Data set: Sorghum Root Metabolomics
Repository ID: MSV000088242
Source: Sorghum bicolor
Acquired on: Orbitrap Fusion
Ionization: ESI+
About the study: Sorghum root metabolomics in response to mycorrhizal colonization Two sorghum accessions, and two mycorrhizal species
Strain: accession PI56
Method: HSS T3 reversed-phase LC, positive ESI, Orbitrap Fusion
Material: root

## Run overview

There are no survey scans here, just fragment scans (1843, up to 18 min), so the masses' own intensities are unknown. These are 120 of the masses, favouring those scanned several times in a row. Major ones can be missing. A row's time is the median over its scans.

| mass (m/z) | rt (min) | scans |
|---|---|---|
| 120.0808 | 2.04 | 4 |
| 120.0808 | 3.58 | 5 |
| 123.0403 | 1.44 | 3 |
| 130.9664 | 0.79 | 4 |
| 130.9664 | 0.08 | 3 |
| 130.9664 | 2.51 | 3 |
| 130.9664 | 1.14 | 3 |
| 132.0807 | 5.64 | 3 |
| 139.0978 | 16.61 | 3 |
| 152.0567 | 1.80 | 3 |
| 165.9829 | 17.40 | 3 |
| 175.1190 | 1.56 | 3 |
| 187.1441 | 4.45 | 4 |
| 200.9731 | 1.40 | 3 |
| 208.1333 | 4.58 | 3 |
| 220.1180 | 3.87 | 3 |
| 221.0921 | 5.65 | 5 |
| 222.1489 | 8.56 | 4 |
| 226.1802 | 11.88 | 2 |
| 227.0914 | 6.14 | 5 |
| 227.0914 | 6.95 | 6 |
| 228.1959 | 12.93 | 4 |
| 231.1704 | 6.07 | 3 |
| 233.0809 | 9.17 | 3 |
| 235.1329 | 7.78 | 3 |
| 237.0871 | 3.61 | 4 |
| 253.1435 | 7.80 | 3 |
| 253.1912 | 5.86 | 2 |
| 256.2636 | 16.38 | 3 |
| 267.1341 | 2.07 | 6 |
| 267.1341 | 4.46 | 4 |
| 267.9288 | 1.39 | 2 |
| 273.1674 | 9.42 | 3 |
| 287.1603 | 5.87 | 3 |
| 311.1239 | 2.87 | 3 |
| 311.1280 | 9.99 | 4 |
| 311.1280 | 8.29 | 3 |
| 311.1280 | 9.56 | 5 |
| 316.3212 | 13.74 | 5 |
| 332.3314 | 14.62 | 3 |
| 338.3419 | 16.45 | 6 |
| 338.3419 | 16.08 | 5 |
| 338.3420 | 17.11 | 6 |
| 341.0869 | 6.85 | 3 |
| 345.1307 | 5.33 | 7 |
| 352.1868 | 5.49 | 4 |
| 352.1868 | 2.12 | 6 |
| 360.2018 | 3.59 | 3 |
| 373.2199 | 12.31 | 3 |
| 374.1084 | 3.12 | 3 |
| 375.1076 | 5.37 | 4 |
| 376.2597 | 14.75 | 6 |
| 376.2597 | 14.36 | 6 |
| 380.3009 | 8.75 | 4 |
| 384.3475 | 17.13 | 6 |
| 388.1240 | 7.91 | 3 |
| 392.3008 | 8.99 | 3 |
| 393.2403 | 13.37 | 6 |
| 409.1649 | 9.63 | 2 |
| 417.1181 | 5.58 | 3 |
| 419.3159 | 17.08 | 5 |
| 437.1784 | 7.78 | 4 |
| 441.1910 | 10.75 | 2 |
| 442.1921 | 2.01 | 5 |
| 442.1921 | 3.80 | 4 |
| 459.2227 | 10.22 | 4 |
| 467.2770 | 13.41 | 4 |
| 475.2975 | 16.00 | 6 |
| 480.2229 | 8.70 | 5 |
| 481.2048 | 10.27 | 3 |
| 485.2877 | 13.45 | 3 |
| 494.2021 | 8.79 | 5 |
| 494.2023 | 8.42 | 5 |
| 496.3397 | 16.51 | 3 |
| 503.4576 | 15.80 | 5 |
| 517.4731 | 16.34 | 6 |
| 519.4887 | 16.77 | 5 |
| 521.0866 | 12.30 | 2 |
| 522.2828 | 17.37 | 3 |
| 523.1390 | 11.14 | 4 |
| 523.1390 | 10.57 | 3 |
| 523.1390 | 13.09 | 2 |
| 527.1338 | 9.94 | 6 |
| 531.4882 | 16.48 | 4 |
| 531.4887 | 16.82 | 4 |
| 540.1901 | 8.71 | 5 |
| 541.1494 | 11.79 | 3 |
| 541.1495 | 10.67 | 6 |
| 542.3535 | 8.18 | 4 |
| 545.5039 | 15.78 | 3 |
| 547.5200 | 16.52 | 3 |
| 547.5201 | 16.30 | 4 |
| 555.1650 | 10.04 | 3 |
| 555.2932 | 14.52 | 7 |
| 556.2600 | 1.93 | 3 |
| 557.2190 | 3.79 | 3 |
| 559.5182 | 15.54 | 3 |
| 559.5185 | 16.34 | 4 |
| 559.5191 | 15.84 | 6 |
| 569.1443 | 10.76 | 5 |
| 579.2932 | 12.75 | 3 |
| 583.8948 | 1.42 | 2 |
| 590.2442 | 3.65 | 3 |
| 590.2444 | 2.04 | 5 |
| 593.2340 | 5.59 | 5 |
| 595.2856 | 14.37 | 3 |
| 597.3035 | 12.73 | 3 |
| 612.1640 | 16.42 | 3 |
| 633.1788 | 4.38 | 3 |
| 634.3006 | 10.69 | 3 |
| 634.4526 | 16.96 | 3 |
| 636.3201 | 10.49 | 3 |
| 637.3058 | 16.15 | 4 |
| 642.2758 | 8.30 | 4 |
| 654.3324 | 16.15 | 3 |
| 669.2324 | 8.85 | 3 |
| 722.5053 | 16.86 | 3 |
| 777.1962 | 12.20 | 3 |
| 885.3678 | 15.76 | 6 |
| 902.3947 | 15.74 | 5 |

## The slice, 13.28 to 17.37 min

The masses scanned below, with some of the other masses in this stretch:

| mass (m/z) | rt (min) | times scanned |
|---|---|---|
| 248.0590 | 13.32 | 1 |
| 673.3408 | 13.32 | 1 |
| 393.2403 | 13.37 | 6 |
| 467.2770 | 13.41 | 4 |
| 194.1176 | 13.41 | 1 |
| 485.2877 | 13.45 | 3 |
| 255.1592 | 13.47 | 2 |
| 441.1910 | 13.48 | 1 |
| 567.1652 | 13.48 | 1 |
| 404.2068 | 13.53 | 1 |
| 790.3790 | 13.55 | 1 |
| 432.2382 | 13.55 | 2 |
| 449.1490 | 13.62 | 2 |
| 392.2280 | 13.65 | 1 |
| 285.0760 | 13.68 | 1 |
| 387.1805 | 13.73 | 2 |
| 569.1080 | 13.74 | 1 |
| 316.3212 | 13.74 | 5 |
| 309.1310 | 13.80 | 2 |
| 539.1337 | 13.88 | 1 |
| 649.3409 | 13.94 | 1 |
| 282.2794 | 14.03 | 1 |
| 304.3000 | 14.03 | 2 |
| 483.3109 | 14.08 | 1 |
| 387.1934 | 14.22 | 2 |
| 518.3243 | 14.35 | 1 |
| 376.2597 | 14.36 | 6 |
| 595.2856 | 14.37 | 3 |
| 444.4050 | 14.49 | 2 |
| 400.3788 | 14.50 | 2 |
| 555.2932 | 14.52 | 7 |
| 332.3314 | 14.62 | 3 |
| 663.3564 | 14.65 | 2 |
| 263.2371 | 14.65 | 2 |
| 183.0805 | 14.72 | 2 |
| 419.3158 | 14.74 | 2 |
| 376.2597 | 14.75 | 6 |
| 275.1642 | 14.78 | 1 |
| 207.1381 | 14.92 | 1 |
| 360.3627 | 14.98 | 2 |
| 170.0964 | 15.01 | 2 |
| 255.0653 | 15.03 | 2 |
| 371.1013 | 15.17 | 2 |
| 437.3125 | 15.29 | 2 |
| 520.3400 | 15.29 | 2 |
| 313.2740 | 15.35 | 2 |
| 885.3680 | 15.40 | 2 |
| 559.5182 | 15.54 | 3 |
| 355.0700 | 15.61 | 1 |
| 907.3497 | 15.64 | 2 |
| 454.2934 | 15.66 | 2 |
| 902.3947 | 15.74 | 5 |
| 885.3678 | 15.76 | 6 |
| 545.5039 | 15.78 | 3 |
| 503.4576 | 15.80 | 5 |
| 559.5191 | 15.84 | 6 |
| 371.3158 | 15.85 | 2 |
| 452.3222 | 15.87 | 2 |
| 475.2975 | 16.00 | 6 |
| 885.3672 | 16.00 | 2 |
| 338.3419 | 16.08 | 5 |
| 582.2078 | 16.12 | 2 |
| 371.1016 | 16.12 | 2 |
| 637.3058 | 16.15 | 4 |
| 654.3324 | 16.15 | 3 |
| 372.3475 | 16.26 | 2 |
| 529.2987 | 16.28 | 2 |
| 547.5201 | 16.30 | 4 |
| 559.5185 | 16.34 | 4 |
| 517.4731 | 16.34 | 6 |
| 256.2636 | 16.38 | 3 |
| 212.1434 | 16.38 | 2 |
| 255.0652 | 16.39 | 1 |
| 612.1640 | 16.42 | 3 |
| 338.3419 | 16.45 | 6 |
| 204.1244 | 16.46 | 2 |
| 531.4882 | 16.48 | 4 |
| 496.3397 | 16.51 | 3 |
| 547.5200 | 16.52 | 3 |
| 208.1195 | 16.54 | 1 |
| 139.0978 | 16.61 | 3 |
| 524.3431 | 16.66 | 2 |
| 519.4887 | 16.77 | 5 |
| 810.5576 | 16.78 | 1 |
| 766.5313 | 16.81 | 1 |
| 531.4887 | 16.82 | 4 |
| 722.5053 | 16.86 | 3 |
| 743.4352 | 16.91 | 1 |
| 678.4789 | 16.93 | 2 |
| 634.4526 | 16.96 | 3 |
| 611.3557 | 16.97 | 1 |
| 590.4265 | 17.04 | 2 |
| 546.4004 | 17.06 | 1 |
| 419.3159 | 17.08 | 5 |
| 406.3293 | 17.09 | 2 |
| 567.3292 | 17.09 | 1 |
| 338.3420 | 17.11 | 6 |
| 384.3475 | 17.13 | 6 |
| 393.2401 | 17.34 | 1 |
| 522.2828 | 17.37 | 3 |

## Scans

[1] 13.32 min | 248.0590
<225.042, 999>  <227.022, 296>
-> Reads as siloxane background ion. This scan alone may not settle the call.

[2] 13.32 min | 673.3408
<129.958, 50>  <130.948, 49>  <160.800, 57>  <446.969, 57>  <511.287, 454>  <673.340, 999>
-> Best ion formula, uncertain: C31H54NaO14+. This scan alone may not settle the call.
Annotated peaks:
511.287 C27H43O9+
673.340 precursor

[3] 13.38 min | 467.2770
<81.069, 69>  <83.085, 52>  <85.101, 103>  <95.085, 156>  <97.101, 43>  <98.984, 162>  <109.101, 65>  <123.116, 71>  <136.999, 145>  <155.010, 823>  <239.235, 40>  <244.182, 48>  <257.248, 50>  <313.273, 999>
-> Composition C22H44O8P+; not identified further. Class: Glycerophospholipids.
Annotated peaks:
81.069 C6H9+
83.085 C6H11+
85.101 C6H13+
95.085 C7H11+
97.101 C7H13+
98.984 H4O4P+
109.101 C8H13+
123.116 C9H15+
136.999 C3H6O4P+
155.010 C3H8O5P+
313.273 C19H37O3+

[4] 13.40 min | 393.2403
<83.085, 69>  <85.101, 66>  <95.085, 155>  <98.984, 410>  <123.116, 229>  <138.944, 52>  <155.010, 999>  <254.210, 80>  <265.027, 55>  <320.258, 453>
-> Composition C19H38O6P+; not identified further. Class: Glycerophospholipids.
Annotated peaks:
83.085 C6H11+
85.101 C6H13+
95.085 C7H11+
98.984 H4O4P+
123.116 C9H15+
155.010 C3H8O5P+

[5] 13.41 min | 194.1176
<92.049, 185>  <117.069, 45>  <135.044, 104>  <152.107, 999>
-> Tentatively fusaric acid methyl ester, CCCCc1ccc(C(=O)OC)nc1 (C11H15NO2, [M+H]+). Class: Pyridines and derivatives.
Ranked candidates for C11H15NO2 [M+H]+:
fusaric acid methyl ester, CCCCc1ccc(C(=O)OC)nc1 (0.53)
other (0.47)
Annotated peaks:
92.049 C6H6N+
117.069 C9H9+ loss of C2H7NO2
135.044 C8H7O2+ loss of C3H9N
152.107 C9H14NO+ loss of C2H2O

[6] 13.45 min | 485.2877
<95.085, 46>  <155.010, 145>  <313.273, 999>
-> C22H45O9P, [M+H]+: LPG 16:0 or an isomer (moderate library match). (lysophosphatidylglycerol).
Annotated peaks:
155.010 C3H8O5P+
313.273 C19H37O3+

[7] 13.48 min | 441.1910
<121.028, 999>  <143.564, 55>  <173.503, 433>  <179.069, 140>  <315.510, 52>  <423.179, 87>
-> Composition C25H29O7+; not identified further.
Annotated peaks:
121.028 C7H5O2+
179.069 C10H11O3+
423.179 C25H27O6+ loss of H2O

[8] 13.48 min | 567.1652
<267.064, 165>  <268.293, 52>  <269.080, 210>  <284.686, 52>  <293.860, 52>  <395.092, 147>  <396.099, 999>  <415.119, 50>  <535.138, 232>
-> Ranked ion formulas (unconfirmed): C28H32NaO9S+ 0.23. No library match.

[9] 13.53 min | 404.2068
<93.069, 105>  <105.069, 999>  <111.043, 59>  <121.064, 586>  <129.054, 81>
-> Composition C22H30NO6+; not identified further.
Annotated peaks:
93.069 C7H9+
105.069 C8H9+
111.043 C6H7O2+
121.064 C8H9O+
129.054 C6H9O3+

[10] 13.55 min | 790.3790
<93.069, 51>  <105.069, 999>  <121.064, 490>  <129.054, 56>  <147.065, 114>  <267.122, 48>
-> Best ion formula, uncertain: C44H56NO12+. Another ion of the same compound would help confirm this.
Annotated peaks:
93.069 C7H9+
105.069 C8H9+
121.064 C8H9O+
129.054 C6H9O3+
147.065 C6H11O4+
267.122 C14H19O5+

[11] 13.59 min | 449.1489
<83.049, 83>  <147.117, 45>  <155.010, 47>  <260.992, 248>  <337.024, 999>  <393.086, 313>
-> C19H31O8P2+; most likely C19H30O8P2 as [M+H]+. No structure assigned.

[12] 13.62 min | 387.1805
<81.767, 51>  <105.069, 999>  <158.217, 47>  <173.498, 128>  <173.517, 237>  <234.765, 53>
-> C22H27O6+; most likely C22H26O6 as [M+H]+. No structure assigned. This scan alone may not settle the call.
Ranked candidates for C22H26O6 [M+H]+:
Cc1ccc(C2OC3COC(c4ccc(C)cc4)OC3C(C(O)CO)O2)cc1 (0.43)
other (0.57)
Annotated peaks:
105.069 C8H9+

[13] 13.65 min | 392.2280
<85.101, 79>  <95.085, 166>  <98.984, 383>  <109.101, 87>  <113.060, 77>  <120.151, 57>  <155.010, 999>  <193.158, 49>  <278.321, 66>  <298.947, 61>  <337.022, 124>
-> Small ions: 109.101 C8H13+, 95.085 C7H11+, 85.101 C6H13+. Formula: undetermined. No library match.

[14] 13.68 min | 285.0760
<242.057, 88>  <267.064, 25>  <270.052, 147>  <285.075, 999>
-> [M+H]+ of C16H12O5; a weak lead is Acacetin, COc1ccc(-c2cc(=O)c3c(O)cc(O)cc3o2)cc1 or something close to it.
Ranked candidates for C16H12O5 [M+H]+:
Acacetin, COc1ccc(-c2cc(=O)c3c(O)cc(O)cc3o2)cc1 (0.21)
Genkwanin, COc1cc(O)c2c(=O)cc(-c3ccc(O)cc3)oc2c1 (0.08)
other (0.71)
Annotated peaks:
242.057 C14H10O4+•
267.064 C16H11O4+ loss of H2O
270.052 C15H10O5+•
285.075 precursor

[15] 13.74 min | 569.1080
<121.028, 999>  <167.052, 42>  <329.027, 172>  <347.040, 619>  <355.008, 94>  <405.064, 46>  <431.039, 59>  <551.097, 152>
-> Best ion formula, uncertain: C31H21O11+.
Ranked candidates for C31H20O11 [M+H]+:
COc1cc(O)c2c(=O)cc(-c3cc(O)c(O)c(-c4c(O)cc(O)c5c(=O)cc(-c6ccc(O)cc6)oc45)c3)oc2c1 (0.13)
other (0.87)
Annotated peaks:
121.028 C7H5O2+
329.027 C16H9O8+

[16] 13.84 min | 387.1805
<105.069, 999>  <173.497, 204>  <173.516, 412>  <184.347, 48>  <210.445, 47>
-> C22H27O6+; most likely C22H26O6 as [M+H]+. No structure assigned. This scan alone may not settle the call.
Ranked candidates for C22H26O6 [M+H]+:
Cc1ccc(C2OC3COC(c4ccc(C)cc4)OC3C(C(O)CO)O2)cc1 (0.41)
other (0.59)
Annotated peaks:
105.069 C8H9+

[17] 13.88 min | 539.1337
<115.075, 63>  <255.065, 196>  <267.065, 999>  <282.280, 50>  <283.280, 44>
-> Best ion formula, uncertain: C31H23O9+.
Annotated peaks:
255.065 C15H11O4+
267.065 C16H11O4+

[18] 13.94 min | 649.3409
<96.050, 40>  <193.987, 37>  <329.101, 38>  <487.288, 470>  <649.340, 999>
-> Best ion formula, uncertain: C29H54NaO14+.
Annotated peaks:
329.101 C18H17O6+
487.288 C25H43O9+
649.340 precursor

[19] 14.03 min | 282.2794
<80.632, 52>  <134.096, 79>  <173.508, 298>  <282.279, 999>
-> Best ion formula, uncertain: C18H36NO+. Another ion of the same compound would help confirm this.

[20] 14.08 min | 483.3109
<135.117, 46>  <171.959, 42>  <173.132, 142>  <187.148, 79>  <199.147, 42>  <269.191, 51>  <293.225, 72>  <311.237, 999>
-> Composition C30H43O5+; not identified further.

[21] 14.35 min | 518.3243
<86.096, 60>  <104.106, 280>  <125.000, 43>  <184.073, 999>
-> C26H49NO7P+; most likely C26H48NO7P as [M+H]+. No structure assigned. Class: Glycerophospholipids.
Annotated peaks:
86.096 C5H12N+
104.106 C5H14NO+
125.000 C2H6O4P+
184.073 C5H15NO4P+

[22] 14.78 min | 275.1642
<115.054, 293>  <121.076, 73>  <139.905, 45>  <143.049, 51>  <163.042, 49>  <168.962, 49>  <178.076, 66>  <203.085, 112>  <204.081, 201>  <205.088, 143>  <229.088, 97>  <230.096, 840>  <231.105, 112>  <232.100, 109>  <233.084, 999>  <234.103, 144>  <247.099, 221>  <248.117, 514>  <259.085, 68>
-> Small ions: 115.054 C9H7+. Formula: undetermined. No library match.

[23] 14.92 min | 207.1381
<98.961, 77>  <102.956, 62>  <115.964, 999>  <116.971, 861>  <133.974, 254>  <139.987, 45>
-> Best ion formula, uncertain: C13H19O2+. This spectrum alone may not be enough to confirm it. Much of the strong signal is not assigned to this ion.

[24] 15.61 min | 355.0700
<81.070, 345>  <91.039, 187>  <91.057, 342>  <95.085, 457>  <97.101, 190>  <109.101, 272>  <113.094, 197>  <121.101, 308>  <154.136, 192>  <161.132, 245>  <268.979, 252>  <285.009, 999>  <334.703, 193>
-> Small ions: 121.101 C9H13+, 109.101 C8H13+, 97.101 C7H13+, 95.085 C7H11+, 91.039 C3H7O3+, 81.070 C6H9+. Formula: undetermined. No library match.

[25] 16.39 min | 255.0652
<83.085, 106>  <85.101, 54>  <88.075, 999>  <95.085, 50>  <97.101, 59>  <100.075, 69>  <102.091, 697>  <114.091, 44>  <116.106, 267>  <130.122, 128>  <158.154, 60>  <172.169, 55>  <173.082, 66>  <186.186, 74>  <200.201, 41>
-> Small ions: 173.082 C9H9N4+, 116.106 C6H14NO+, 102.091 C5H12NO+, 100.075 C5H10NO+, 88.075 C4H10NO+. Formula: undetermined. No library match.

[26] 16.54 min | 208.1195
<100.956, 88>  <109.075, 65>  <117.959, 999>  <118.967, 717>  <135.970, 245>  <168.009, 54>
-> Reads as inorganic or metal-containing ion.

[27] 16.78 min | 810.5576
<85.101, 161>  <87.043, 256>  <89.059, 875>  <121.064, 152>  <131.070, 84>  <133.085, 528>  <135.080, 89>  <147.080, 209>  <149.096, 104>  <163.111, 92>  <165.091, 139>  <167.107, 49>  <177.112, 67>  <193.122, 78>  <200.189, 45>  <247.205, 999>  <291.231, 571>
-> [M+NH4]+ of C41H76O14; a weak lead is CCCCCCCCCc1ccc(OCCOCCOCCOCCOCCOCCOCCOCCOCCOCCOCCOCCOCCO)cc1 or something close to it.
Ranked candidates for C41H76O14 [M+NH4]+:
CCCCCCCCCc1ccc(OCCOCCOCCOCCOCCOCCOCCOCCOCCOCCOCCOCCOCCO)cc1 (0.23)
CCCCCCC(C)(C)c1ccc(OCCOCCOCCOCCOCCOCCOCCOCCOCCOCCOCCOCCOCCO)cc1 (0.05)
CCC(C)CCC(CC)c1ccc(OCCOCCOCCOCCOCCOCCOCCOCCOCCOCCOCCOCCOCCO)cc1 (0.05)
CCCCCC(C)(CC)c1ccc(OCCOCCOCCOCCOCCOCCOCCOCCOCCOCCOCCOCCOCCO)cc1 (0.03)
other (0.64)
Annotated peaks:
85.101 C6H13+
87.043 C4H7O2+
89.059 C4H9O2+
121.064 C8H9O+
131.070 C6H11O3+
133.085 C6H13O3+
135.080 C9H11O+
147.080 C10H11O+
149.096 C10H13O+
163.111 C11H15O+
165.091 C10H13O2+
177.112 C8H17O4+
193.122 C12H17O2+
247.205 C17H27O+
291.231 C19H31O2+

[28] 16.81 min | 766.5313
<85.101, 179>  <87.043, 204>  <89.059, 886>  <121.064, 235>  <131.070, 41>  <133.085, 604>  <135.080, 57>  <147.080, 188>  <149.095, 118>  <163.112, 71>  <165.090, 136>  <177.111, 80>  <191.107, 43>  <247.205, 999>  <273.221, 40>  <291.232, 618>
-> [M+NH4]+ of C39H72O13; a weak lead is CCCCCCCCCc1ccc(OCCOCCOCCOCCOCCOCCOCCOCCOCCOCCOCCOCCO)cc1 or something close to it.
Ranked candidates for C39H72O13 [M+NH4]+:
CCCCCCCCCc1ccc(OCCOCCOCCOCCOCCOCCOCCOCCOCCOCCOCCOCCO)cc1 (0.33)
CCCCCCC(C)(C)c1ccc(OCCOCCOCCOCCOCCOCCOCCOCCOCCOCCOCCOCCO)cc1 (0.04)
other (0.63)
Annotated peaks:
85.101 C6H13+
87.043 C4H7O2+
89.059 C4H9O2+
121.064 C8H9O+
131.070 C6H11O3+
133.085 C6H13O3+
135.080 C9H11O+
147.080 C10H11O+
149.095 C10H13O+
163.112 C11H15O+
165.090 C10H13O2+
177.111 C8H17O4+
247.205 C17H27O+
273.221 C19H29O+

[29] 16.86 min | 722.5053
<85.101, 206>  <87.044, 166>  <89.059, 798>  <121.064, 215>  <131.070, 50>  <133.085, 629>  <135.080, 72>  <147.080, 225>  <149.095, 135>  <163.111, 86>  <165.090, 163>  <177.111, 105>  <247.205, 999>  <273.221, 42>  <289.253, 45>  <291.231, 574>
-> [M+NH4]+ of C37H68O12; a weak lead is CCCCCCCCCc1ccc(OCCOCCOCCOCCOCCOCCOCCOCCOCCOCCOCCO)cc1 or something close to it. Class: Phenol ethers.
Ranked candidates for C37H68O12 [M+NH4]+:
CCCCCCCCCc1ccc(OCCOCCOCCOCCOCCOCCOCCOCCOCCOCCOCCO)cc1 (0.37)
CCCCCCC(C)(C)c1ccc(OCCOCCOCCOCCOCCOCCOCCOCCOCCOCCOCCO)cc1 (0.11)
CCC(C)CCC(CC)c1ccc(OCCOCCOCCOCCOCCOCCOCCOCCOCCOCCOCCO)cc1 (0.06)
other (0.46)
Annotated peaks:
85.101 C6H13+
87.044 C4H7O2+
89.059 C4H9O2+
121.064 C8H9O+
131.070 C6H11O3+
133.085 C6H13O3+
135.080 C9H11O+
147.080 C10H11O+
149.095 C10H13O+
163.111 C11H15O+
165.090 C10H13O2+
177.111 C8H17O4+
247.205 C17H27O+
273.221 C19H29O+
291.231 C19H31O2+

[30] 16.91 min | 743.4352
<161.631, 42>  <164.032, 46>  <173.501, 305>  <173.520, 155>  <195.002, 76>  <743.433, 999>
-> Appears at about the same time as scan 29, and the two masses fit one molecule, C37H68O12, as [M+NH4]+ there and [M+K]+ here. That would make the ion C37H68KO12+.

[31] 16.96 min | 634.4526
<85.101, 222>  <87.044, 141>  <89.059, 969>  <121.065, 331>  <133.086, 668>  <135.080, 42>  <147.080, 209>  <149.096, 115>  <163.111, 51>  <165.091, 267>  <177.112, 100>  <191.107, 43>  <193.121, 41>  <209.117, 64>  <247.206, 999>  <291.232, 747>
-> Tentatively Nonoxynol-9, CCCCCCCCCc1ccc(OCCOCCOCCOCCOCCOCCOCCOCCOCCO)cc1 (C33H60O10, [M+NH4]+). Class: Phenol ethers.
Ranked candidates for C33H60O10 [M+NH4]+:
Nonoxynol-9, CCCCCCCCCc1ccc(OCCOCCOCCOCCOCCOCCOCCOCCOCCO)cc1 (0.51)
CCC(C)CCC(CC)c1ccc(OCCOCCOCCOCCOCCOCCOCCOCCOCCO)cc1 (0.07)
CCC(C)CC(C)(CC)c1ccc(OCCOCCOCCOCCOCCOCCOCCOCCOCCO)cc1 (0.06)
CCCCCCC(C)(C)c1ccc(OCCOCCOCCOCCOCCOCCOCCOCCOCCO)cc1 (0.05)
other (0.31)
Annotated peaks:
85.101 C6H13+
87.044 C4H7O2+
89.059 C4H9O2+
121.065 C8H9O+
133.086 C6H13O3+
135.080 C9H11O+
147.080 C10H11O+
149.096 C10H13O+
163.111 C11H15O+
165.091 C10H13O2+
177.112 C8H17O4+
191.107 C12H15O2+
193.121 C12H17O2+
209.117 C12H17O3+
247.206 C17H27O+
291.232 C19H31O2+

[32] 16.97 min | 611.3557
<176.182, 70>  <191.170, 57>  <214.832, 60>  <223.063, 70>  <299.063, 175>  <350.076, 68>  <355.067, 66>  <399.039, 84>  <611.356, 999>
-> Composition C31H56KO9+; not identified further. Another ion of the same compound would help confirm this.

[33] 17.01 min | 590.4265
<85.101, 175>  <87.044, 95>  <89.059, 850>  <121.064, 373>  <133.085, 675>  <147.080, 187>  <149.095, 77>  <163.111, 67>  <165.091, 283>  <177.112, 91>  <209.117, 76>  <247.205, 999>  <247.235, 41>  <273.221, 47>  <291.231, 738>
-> [M+NH4]+ of C31H56O9; a weak lead is CCCCCCCCCc1ccc(OCCOCCOCCOCCOCCOCCOCCOCCO)cc1 or something close to it. Class: Phenol ethers.
Ranked candidates for C31H56O9 [M+NH4]+:
CCCCCCCCCc1ccc(OCCOCCOCCOCCOCCOCCOCCOCCO)cc1 (0.30)
CCCCCCC(C)(C)c1ccc(OCCOCCOCCOCCOCCOCCOCCOCCO)cc1 (0.20)
other (0.50)
Annotated peaks:
85.101 C6H13+
87.044 C4H7O2+
121.064 C8H9O+
147.080 C10H11O+
149.095 C10H13O+
163.111 C11H15O+
165.091 C10H13O2+
209.117 C12H17O3+
247.205 C17H27O+
291.231 C19H31O2+

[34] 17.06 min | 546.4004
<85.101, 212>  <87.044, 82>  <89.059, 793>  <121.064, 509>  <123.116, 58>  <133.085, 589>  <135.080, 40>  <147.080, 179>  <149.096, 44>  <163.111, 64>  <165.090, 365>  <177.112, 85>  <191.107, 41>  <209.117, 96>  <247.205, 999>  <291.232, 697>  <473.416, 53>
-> [M+NH4]+ of C29H52O8; a weak lead is CCCCCCCCCc1ccc(OCCOCCOCCOCCOCCOCCOCCO)cc1 or something close to it. Class: Benzene and substituted derivatives.
Ranked candidates for C29H52O8 [M+NH4]+:
CCCCCCCCCc1ccc(OCCOCCOCCOCCOCCOCCOCCO)cc1 (0.22)
CCCCCCC(C)(C)c1ccc(OCCOCCOCCOCCOCCOCCOCCO)cc1 (0.18)
other (0.60)
Annotated peaks:
85.101 C6H13+
87.044 C4H7O2+
121.064 C8H9O+
123.116 C9H15+
135.080 C9H11O+
147.080 C10H11O+
149.096 C10H13O+
163.111 C11H15O+
165.090 C10H13O2+
191.107 C12H15O2+
209.117 C12H17O3+
247.205 C17H27O+

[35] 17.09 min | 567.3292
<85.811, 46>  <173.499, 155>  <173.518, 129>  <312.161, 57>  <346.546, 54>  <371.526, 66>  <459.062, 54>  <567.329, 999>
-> Elutes with scan 34, and the two masses fit one molecule, C29H52O8, as [M+NH4]+ there and [M+K]+ here. That would make the ion C29H52KO8+.

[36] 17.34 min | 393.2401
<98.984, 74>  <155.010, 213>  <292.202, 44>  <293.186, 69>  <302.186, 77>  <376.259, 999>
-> Best ion formula, uncertain: C19H38O6P+. Much of the strong signal is not assigned to this ion.

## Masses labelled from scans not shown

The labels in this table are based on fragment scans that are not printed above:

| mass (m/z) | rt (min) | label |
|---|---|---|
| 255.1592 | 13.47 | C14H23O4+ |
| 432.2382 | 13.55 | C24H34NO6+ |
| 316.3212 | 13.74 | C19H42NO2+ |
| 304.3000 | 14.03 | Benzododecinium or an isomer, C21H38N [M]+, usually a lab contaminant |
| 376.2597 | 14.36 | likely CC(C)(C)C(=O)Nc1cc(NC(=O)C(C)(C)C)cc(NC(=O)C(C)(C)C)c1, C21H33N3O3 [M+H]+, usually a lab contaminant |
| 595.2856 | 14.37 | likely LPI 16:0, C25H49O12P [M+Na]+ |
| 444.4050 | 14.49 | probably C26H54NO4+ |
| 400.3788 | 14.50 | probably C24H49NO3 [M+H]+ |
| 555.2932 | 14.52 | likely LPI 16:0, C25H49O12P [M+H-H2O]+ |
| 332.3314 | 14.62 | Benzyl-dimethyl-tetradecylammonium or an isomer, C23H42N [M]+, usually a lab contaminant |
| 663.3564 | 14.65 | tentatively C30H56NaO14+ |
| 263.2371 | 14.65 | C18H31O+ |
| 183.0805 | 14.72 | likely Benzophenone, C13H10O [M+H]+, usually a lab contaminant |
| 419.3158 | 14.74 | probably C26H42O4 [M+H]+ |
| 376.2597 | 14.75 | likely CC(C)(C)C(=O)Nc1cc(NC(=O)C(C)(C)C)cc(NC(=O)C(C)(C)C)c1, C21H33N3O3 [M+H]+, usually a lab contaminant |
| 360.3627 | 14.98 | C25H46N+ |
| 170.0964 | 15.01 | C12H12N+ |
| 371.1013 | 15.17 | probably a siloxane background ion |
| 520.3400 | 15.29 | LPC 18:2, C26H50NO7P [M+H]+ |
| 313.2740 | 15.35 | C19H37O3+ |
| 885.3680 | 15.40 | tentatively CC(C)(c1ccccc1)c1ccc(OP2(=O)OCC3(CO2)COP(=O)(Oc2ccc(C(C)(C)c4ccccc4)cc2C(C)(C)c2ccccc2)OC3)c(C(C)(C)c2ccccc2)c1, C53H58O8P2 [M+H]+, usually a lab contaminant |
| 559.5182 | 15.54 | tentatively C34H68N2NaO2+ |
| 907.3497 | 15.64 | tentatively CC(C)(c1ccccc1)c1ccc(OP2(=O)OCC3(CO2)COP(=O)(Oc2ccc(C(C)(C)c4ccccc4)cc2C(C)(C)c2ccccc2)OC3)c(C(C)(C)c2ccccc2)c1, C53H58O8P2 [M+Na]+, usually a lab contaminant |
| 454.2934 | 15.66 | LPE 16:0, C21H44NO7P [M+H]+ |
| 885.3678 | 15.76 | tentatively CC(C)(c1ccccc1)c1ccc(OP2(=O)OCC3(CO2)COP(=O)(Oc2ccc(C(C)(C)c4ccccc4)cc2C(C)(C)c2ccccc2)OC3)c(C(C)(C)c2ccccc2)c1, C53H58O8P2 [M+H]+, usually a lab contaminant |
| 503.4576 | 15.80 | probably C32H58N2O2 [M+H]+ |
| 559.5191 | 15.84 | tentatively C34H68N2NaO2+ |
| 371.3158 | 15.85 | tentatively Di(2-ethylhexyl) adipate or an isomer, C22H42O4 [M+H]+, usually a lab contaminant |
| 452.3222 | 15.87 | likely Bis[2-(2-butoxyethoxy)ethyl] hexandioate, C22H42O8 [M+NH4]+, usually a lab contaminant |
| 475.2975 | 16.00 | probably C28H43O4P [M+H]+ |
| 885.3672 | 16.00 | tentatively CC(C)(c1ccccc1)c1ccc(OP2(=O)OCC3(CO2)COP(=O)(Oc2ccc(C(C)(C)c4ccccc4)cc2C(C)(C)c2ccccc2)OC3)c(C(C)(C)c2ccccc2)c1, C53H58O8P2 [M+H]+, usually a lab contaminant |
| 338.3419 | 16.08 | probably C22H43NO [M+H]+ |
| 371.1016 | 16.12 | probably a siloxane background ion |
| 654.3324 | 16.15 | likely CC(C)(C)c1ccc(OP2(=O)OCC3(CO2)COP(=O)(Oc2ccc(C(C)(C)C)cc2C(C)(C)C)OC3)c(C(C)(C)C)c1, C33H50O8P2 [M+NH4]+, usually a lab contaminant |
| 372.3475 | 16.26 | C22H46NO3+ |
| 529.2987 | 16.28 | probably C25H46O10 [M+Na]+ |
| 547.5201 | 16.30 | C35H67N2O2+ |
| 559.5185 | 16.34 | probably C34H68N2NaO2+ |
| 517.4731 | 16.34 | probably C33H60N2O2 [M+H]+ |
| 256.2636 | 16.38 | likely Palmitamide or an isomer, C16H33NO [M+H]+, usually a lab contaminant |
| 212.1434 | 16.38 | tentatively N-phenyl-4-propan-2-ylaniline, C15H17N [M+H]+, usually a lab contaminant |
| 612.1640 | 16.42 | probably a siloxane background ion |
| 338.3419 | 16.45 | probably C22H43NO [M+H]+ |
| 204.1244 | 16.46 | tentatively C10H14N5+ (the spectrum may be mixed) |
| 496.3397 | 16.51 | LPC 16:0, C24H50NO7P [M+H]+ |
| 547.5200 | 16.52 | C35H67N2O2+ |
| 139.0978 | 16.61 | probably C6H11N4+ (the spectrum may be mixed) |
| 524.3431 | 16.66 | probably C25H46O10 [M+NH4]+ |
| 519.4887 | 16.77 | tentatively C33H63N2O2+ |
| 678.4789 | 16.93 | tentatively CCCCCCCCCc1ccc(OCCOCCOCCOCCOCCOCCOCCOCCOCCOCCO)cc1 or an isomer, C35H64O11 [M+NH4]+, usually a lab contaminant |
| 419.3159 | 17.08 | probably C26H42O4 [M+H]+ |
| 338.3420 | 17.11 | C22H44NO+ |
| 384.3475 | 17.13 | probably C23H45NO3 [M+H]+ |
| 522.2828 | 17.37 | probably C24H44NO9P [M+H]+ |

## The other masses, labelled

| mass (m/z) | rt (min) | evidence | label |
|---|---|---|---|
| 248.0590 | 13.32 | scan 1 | probably a siloxane background ion |
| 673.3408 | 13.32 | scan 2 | tentatively C31H54NaO14+ |
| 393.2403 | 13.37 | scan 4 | C19H38O6P+ |
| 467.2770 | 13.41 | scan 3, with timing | probably [M+H-H2O]+ of the molecule that gives 485.2877 (tentatively LPG 16:0 or an isomer) |
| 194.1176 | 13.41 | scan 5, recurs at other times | tentatively fusaric acid methyl ester, C11H15NO2 [M+H]+ (perhaps background, or a peak's tail) |
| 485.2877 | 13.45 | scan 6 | tentatively LPG 16:0 or an isomer, C22H45O9P [M+H]+ |
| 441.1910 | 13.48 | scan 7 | C25H29O7+ |
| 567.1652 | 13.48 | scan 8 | unknown |
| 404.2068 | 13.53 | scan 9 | C22H30NO6+ |
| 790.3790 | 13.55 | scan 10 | tentatively C44H56NO12+ |
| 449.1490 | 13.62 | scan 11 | probably C19H30O8P2 [M+H]+ |
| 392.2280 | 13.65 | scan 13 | unknown |
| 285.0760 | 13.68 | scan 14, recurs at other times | tentatively Acacetin or an isomer, C16H12O5 [M+H]+ (perhaps background, or a peak's tail) |
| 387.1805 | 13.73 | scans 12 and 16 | probably C22H26O6 [M+H]+ |
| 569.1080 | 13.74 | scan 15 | tentatively C31H21O11+ |
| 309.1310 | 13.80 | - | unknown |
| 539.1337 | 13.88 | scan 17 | tentatively C31H23O9+ |
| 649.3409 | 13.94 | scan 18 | tentatively C29H54NaO14+ |
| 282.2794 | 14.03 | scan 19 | tentatively C18H36NO+ |
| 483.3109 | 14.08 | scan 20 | probably C30H43O5+ |
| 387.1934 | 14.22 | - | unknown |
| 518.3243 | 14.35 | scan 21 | probably C26H48NO7P [M+H]+ |
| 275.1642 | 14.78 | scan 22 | unknown |
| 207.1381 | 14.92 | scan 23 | tentatively C13H19O2+ (the spectrum may be mixed) |
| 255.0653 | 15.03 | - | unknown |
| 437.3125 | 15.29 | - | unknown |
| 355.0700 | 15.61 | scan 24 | unknown |
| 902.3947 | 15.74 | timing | probably [M+NH4]+ of the molecule that gives 885.3678 (C53H58O8P2), usually a lab contaminant |
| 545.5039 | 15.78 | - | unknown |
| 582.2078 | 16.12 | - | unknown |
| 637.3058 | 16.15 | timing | probably [M+H]+ of the molecule that gives 654.3324 (C33H50O8P2), usually a lab contaminant |
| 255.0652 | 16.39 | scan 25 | unknown |
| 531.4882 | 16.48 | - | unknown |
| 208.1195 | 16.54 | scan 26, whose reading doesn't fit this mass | unknown |
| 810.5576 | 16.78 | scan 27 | tentatively CCCCCCCCCc1ccc(OCCOCCOCCOCCOCCOCCOCCOCCOCCOCCOCCOCCOCCO)cc1 or an isomer, C41H76O14 [M+NH4]+, usually a lab contaminant |
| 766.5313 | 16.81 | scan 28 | tentatively CCCCCCCCCc1ccc(OCCOCCOCCOCCOCCOCCOCCOCCOCCOCCOCCOCCO)cc1 or an isomer, C39H72O13 [M+NH4]+, usually a lab contaminant |
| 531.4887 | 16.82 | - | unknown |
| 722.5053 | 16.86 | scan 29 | tentatively CCCCCCCCCc1ccc(OCCOCCOCCOCCOCCOCCOCCOCCOCCOCCOCCO)cc1 or an isomer, C37H68O12 [M+NH4]+, usually a lab contaminant |
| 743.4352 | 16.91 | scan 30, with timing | probably [M+K]+ of the molecule that gives 722.5053 (C37H68O12), usually a lab contaminant |
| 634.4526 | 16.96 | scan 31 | tentatively Nonoxynol-9, C33H60O10 [M+NH4]+, usually a lab contaminant |
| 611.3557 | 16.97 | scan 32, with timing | probably [M+K]+ of the molecule that gives 590.4265 (tentatively CCCCCCCCCc1ccc(OCCOCCOCCOCCOCCOCCOCCOCCO)cc1 or an isomer), usually a lab contaminant |
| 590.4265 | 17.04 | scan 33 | tentatively CCCCCCCCCc1ccc(OCCOCCOCCOCCOCCOCCOCCOCCO)cc1 or an isomer, C31H56O9 [M+NH4]+, usually a lab contaminant |
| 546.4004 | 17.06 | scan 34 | tentatively CCCCCCCCCc1ccc(OCCOCCOCCOCCOCCOCCOCCO)cc1 or an isomer, C29H52O8 [M+NH4]+, usually a lab contaminant |
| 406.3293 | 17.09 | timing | probably [M+Na]+ of the molecule that gives 384.3475 (C23H45NO3) |
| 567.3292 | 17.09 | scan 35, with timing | probably [M+K]+ of the molecule that gives 546.4004 (tentatively CCCCCCCCCc1ccc(OCCOCCOCCOCCOCCOCCOCCO)cc1 or an isomer), usually a lab contaminant |
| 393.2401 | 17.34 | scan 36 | tentatively C19H38O6P+ (the spectrum may be mixed) |

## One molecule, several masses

- At 13.45 min, 2 masses probably come from one molecule, tentatively LPG 16:0 or an isomer (C22H45O9P): 485.2877 [M+H]+ and 467.2770 [M+H-H2O]+.
- At 15.76 min, 2 masses probably come from one molecule, tentatively CC(C)(c1ccccc1)c1ccc(OP2(=O)OCC3(CO2)COP(=O)(Oc2ccc(C(C)(C)c4ccccc4)cc2C(C)(C)c2ccccc2)OC3)c(C(C)(C)c2ccccc2)c1 (C53H58O8P2), usually a lab contaminant: 885.3678 [M+H]+ and 902.3947 [M+NH4]+.
- At 16.15 min, 2 masses probably come from one molecule, likely CC(C)(C)c1ccc(OP2(=O)OCC3(CO2)COP(=O)(Oc2ccc(C(C)(C)C)cc2C(C)(C)C)OC3)c(C(C)(C)C)c1 (C33H50O8P2), usually a lab contaminant: 654.3324 [M+NH4]+ and 637.3058 [M+H]+.
- At 16.86 min, 2 masses probably come from one molecule, tentatively CCCCCCCCCc1ccc(OCCOCCOCCOCCOCCOCCOCCOCCOCCOCCOCCO)cc1 or an isomer (C37H68O12), usually a lab contaminant: 722.5053 [M+NH4]+ and 743.4352 [M+K]+.
- At 17.04 min, 2 masses probably come from one molecule, tentatively CCCCCCCCCc1ccc(OCCOCCOCCOCCOCCOCCOCCOCCO)cc1 or an isomer (C31H56O9), usually a lab contaminant: 590.4265 [M+NH4]+ and 611.3557 [M+K]+.
- At 17.06 min, 2 masses probably come from one molecule, tentatively CCCCCCCCCc1ccc(OCCOCCOCCOCCOCCOCCOCCO)cc1 or an isomer (C29H52O8), usually a lab contaminant: 546.4004 [M+NH4]+ and 567.3292 [M+K]+.
- At 17.13 min, 2 masses probably come from one molecule, C23H45NO3: 384.3475 [M+H]+ and 406.3293 [M+Na]+.